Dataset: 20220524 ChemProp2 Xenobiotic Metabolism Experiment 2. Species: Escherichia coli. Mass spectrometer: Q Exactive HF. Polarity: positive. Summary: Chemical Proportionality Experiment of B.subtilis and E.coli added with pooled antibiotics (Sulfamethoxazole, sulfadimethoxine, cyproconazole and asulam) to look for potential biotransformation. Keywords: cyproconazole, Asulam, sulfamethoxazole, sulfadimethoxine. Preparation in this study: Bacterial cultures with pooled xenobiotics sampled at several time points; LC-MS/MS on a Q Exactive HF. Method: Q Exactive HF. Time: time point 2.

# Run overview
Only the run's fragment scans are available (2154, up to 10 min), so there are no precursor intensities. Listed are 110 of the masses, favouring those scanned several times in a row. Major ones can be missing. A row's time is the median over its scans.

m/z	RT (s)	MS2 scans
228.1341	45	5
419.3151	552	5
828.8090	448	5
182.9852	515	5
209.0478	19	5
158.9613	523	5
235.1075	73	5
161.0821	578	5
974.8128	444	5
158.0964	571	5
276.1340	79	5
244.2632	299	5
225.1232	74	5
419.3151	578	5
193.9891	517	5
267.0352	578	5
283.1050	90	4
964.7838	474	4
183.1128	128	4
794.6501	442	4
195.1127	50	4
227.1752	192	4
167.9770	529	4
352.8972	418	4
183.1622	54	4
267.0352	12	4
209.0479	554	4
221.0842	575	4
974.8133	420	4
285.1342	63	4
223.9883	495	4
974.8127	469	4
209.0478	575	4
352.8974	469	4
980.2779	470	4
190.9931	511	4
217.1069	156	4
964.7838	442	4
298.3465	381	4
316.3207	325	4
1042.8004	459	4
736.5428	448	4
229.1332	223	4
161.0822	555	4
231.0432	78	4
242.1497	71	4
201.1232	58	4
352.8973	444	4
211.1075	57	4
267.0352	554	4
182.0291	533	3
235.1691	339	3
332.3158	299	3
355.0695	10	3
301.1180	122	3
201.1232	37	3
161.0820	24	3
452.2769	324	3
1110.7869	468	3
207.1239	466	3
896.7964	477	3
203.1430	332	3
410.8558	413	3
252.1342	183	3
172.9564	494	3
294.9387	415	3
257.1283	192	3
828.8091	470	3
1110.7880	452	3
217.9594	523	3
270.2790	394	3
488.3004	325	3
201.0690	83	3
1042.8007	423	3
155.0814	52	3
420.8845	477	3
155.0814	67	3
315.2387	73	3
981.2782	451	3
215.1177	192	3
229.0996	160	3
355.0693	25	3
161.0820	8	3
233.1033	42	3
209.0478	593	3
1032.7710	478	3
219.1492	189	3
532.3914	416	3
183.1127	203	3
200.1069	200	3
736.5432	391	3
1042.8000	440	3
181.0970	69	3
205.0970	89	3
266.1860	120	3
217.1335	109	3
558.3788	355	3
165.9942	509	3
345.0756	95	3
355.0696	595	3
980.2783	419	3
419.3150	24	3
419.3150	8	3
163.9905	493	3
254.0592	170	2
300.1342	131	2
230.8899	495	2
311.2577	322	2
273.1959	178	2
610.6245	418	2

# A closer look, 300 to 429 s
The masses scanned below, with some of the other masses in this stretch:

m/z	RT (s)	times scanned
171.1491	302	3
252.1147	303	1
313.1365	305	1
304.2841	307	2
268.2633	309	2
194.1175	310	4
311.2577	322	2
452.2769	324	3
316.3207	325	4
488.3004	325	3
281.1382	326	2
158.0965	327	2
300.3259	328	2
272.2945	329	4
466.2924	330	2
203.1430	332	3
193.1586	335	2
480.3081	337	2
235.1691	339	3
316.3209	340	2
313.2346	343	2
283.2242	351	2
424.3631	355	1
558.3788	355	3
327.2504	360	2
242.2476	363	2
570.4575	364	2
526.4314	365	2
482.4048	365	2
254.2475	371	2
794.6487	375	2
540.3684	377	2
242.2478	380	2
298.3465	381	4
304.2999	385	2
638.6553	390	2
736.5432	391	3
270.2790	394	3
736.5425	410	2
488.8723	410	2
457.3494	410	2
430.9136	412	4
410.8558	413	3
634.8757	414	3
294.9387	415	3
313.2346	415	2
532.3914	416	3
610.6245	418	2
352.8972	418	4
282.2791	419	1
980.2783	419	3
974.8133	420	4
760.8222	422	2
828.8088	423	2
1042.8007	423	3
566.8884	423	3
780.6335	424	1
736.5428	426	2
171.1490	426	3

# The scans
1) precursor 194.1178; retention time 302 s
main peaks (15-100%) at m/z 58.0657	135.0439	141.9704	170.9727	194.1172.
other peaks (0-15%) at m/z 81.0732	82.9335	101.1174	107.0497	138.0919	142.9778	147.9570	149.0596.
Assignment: Ion formula C11H16NO2+; adduct and structure open. This scan alone may not settle the call.
Peak assignments: m/z 58.0657 C3H8N+; m/z 107.0497 C7H7O+ (C4H9NO lost); m/z 135.0439 C8H7O2+ (C3H9N lost); m/z 138.0919 C8H12NO+ (C3H4O lost); m/z 149.0596 C9H9O2+ (C2H7N lost); m/z 194.1172 C11H16NO2+ precursor

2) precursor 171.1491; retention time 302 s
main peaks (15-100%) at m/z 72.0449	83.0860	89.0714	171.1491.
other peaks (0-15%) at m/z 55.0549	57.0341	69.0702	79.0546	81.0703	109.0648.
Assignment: Likely formula C9H18N2O ([M+H]+, ion C9H19N2O+).
Structure candidates for C9H18N2O [M+H]+, most likely first: 3-Cyclohexyl-1,1-dimethylurea, CN(C)C(=O)NC1CCCCC1 (0.28); something else (0.72)
Peak assignments: m/z 55.0549 C4H7+; m/z 57.0341 C3H5O+; m/z 69.0702 C5H9+; m/z 72.0449 C3H6NO+ (C6H13N lost); m/z 81.0703 C6H9+ (C3H10N2O lost); m/z 83.0860 C6H11+ (C3H8N2O lost); m/z 89.0714 C3H9N2O+ (C6H10 lost); m/z 171.1491 C9H19N2O+ precursor

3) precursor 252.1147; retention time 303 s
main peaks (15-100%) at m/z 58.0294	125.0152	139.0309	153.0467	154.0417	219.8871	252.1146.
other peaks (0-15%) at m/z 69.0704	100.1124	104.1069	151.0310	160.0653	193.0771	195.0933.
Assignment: Likely formula C14H18ClNO ([M+H]+, ion C14H19ClNO+). Class: Benzene and substituted derivatives.
Peak assignments: m/z 58.0294 C2H4NO+; m/z 69.0704 C5H9+; m/z 100.1124 C6H14N+; m/z 125.0152 C7H6Cl+; m/z 139.0309 C8H8Cl+; m/z 151.0310 C9H8Cl+; m/z 153.0467 C9H10Cl+ (C5H9NO lost); m/z 154.0417 C8H9ClN+ (C6H10O lost); m/z 193.0771 C12H14Cl+ (C2H5NO lost); m/z 195.0933 C12H16Cl+ (C2H3NO lost); m/z 252.1146 C14H19ClNO+ precursor

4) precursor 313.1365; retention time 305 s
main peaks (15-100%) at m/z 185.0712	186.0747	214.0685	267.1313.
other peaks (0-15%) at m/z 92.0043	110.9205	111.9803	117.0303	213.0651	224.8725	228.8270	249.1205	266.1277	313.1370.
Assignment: Tentative composition C12H22N2NaO6+.
Peak assignments: m/z 185.0712 C11H9N2O+; m/z 186.0747 C6H13NNaO4+; m/z 214.0685 C7H13NNaO5+ (C5H9NO lost); m/z 249.1205 C11H18N2NaO3+ (CH2O2 + H2O lost); m/z 267.1313 C11H20N2NaO4+ (CH2O2 lost); m/z 313.1370 C12H22N2NaO6+ precursor

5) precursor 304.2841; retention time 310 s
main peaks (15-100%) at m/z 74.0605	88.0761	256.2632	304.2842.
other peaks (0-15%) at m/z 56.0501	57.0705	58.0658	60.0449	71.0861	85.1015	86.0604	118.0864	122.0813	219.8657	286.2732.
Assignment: Tentatively N,N-bis(2-hydroxyethyl)tridecan-1-amine oxide, CCCCCCCCCCCCC[N+]([O-])(CCO)CCO or a related isomer (C17H37NO3, [M+H]+). Class: Organonitrogen compounds.
Peak assignments: m/z 56.0501 C3H6N+; m/z 57.0705 C4H9+; m/z 58.0658 C3H8N+; m/z 60.0449 C2H6NO+; m/z 71.0861 C5H11+; m/z 74.0605 C3H8NO+; m/z 85.1015 C6H13+; m/z 86.0604 C4H8NO+; m/z 88.0761 C4H10NO+; m/z 118.0864 C5H12NO2+; m/z 122.0813 C4H12NO3+; m/z 256.2632 C16H34NO+ (CH4O2 lost); m/z 304.2842 C17H38NO3+ precursor

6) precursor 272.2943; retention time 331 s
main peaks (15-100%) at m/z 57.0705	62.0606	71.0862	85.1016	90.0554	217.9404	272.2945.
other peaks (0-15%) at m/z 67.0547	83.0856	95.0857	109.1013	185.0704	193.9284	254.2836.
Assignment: Tentative composition C17H38NO+.
Structure candidates for C17H37NO [M+H]+, most likely first: CCCCCCCCCCCCCC(C)NCCO (in silico) (0.11); something else (0.89)
Peak assignments: m/z 57.0705 C4H9+; m/z 62.0606 C2H8NO+; m/z 71.0862 C5H11+; m/z 83.0856 C6H11+; m/z 85.1016 C6H13+; m/z 95.0857 C7H11+; m/z 109.1013 C8H13+; m/z 272.2945 C17H38NO+ precursor

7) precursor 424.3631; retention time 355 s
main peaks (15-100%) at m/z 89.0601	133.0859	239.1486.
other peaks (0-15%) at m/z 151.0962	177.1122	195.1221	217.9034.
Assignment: [M+NH4]+ of C22H46O6; probably Laureth-5, CCCCCCCCCCCCOCCOCCOCCOCCOCCO or a near isomer. Class: Organooxygen compounds.
Structure candidates for C22H46O6 [M+NH4]+, most likely first: Laureth-5, CCCCCCCCCCCCOCCOCCOCCOCCOCCO (0.48); CCCCCCCCCCC(C)OCCOCCOCCOCCOCCO (0.17); CCCCCCCCCC(CC)OCCOCCOCCOCCOCCO (0.09); CCCCCCCC(CCCC)OCCOCCOCCOCCOCCO (0.04); something else (0.22)
Peak assignments: m/z 151.0962 C6H15O4+; m/z 239.1486 C10H23O6+

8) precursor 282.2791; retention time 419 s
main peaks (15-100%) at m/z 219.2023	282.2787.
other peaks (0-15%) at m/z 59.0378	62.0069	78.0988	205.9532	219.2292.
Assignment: Tentative composition C18H36NO+.

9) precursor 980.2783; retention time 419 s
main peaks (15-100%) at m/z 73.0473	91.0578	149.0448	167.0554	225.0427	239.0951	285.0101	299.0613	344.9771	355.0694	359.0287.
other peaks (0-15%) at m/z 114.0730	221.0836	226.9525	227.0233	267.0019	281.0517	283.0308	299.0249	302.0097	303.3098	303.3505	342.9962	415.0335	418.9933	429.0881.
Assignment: Likely siloxane background ion.

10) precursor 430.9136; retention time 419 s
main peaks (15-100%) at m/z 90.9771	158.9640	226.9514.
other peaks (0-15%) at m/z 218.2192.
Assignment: Likely salt cluster ion.

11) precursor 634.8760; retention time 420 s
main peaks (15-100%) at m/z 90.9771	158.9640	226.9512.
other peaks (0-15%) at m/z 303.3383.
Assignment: Likely salt cluster ion.

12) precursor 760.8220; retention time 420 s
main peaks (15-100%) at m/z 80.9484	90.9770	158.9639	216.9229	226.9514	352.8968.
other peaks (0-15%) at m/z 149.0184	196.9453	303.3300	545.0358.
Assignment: Likely salt cluster ion: C10H10O20ClNa12+.

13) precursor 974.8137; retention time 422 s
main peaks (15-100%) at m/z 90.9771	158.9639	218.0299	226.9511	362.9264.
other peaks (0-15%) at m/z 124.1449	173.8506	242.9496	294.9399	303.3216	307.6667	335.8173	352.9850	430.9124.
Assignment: Likely salt cluster ion.

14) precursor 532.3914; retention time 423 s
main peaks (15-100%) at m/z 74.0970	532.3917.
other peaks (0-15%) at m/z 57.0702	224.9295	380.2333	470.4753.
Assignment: Small ions: 74.0970 C4H12N+, 57.0702 C4H9+.

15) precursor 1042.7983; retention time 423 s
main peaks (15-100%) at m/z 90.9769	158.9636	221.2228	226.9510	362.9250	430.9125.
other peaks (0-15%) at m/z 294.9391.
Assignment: Likely salt cluster ion.

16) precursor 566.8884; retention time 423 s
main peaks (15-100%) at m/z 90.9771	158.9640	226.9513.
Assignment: Likely salt cluster ion.

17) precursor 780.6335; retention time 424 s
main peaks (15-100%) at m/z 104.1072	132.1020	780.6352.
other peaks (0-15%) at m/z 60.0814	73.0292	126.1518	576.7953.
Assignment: Likely formula C46H86NO8 ([M]+, ion C46H86NO8+). Class: Glycerolipids.
Peak assignments: m/z 60.0814 C3H10N+; m/z 73.0292 C3H5O2+; m/z 104.1072 C5H14NO+; m/z 132.1020 C6H14NO2+; m/z 780.6352 C46H86NO8+ precursor

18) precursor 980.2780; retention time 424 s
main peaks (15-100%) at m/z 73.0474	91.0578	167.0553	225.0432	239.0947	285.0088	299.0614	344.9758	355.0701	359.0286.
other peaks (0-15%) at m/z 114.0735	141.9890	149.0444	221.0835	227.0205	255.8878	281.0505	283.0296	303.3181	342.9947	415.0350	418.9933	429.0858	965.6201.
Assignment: Likely siloxane background ion.

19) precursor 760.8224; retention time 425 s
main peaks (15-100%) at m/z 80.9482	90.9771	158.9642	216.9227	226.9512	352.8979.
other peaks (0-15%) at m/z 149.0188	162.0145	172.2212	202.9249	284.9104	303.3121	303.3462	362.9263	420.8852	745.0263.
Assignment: Likely salt cluster ion: C10H10O20ClNa12+.

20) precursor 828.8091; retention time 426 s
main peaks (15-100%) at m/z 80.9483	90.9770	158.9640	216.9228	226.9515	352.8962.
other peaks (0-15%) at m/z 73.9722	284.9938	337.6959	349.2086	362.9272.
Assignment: Likely salt cluster ion: C11H11O22ClNa13+.

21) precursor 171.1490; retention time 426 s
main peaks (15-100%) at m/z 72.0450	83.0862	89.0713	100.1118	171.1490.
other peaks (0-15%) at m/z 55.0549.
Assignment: Likely formula C9H18N2O ([M+H]+, ion C9H19N2O+).
Structure candidates for C9H18N2O [M+H]+, most likely first: 3-Cyclohexyl-1,1-dimethylurea, CN(C)C(=O)NC1CCCCC1 (0.28); something else (0.72)
Peak assignments: m/z 55.0549 C4H7+; m/z 72.0450 C3H6NO+ (C6H13N lost); m/z 83.0862 C6H11+ (C3H8N2O lost); m/z 89.0713 C3H9N2O+ (C6H10 lost); m/z 100.1118 C6H14N+ (C3H5NO lost); m/z 171.1490 C9H19N2O+ precursor

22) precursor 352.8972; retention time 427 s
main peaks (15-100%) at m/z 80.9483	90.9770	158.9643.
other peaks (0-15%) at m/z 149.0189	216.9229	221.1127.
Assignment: Likely inorganic or metal-containing ion.

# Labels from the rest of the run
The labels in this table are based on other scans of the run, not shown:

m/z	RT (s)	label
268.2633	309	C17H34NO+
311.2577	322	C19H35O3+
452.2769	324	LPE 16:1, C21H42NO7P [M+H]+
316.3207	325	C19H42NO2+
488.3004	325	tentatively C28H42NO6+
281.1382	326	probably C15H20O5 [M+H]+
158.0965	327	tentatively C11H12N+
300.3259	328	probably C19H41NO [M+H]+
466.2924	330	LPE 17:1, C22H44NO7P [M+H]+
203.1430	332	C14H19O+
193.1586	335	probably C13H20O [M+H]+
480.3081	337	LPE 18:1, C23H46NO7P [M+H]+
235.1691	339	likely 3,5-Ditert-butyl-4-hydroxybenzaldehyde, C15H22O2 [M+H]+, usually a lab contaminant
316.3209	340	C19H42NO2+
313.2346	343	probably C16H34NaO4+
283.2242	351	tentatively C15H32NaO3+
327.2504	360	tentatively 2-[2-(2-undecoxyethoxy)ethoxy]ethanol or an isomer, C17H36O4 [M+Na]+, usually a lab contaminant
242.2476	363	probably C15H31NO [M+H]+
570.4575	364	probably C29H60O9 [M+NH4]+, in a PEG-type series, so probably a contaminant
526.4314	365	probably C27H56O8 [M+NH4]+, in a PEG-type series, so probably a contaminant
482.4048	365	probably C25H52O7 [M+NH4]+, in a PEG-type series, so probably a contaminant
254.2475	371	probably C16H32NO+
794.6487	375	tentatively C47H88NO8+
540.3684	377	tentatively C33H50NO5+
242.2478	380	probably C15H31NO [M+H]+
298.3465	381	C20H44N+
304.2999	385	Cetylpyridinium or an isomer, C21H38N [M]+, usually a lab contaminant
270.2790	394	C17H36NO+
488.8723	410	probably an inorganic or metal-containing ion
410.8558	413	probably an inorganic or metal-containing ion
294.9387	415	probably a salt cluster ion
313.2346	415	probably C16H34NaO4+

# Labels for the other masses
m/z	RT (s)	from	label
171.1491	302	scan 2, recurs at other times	probably C9H18N2O [M+H]+ (perhaps background, or a peak's tail)
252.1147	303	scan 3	probably C14H18ClNO [M+H]+
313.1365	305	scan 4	tentatively C12H22N2NaO6+
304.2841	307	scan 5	tentatively N,N-bis(2-hydroxyethyl)tridecan-1-amine oxide or an isomer, C17H37NO3 [M+H]+, usually a lab contaminant
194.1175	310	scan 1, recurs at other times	probably C11H16NO2+ (perhaps background, or a peak's tail)
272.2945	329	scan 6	tentatively C17H38NO+
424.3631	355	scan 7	likely Laureth-5 or an isomer, C22H46O6 [M+NH4]+, usually a lab contaminant
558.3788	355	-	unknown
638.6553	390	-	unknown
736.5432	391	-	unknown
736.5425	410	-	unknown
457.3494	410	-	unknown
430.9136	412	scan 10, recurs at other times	probably a salt cluster ion (perhaps background, or a peak's tail)
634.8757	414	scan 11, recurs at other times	probably a salt cluster ion (perhaps background, or a peak's tail)
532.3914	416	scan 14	unknown
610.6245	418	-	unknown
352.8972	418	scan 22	probably an inorganic or metal-containing ion
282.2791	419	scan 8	tentatively C18H36NO+
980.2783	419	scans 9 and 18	probably a siloxane background ion
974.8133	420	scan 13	probably a salt cluster ion
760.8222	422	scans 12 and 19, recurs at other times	probably a salt cluster ion (perhaps background, or a peak's tail)
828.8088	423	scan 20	probably a salt cluster ion
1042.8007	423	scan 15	probably a salt cluster ion
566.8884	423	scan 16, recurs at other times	probably a salt cluster ion (perhaps background, or a peak's tail)
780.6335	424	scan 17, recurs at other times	probably C46H86NO8 [M]+ (perhaps background, or a peak's tail)
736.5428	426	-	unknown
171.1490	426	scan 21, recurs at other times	probably C9H18N2O [M+H]+ (perhaps background, or a peak's tail)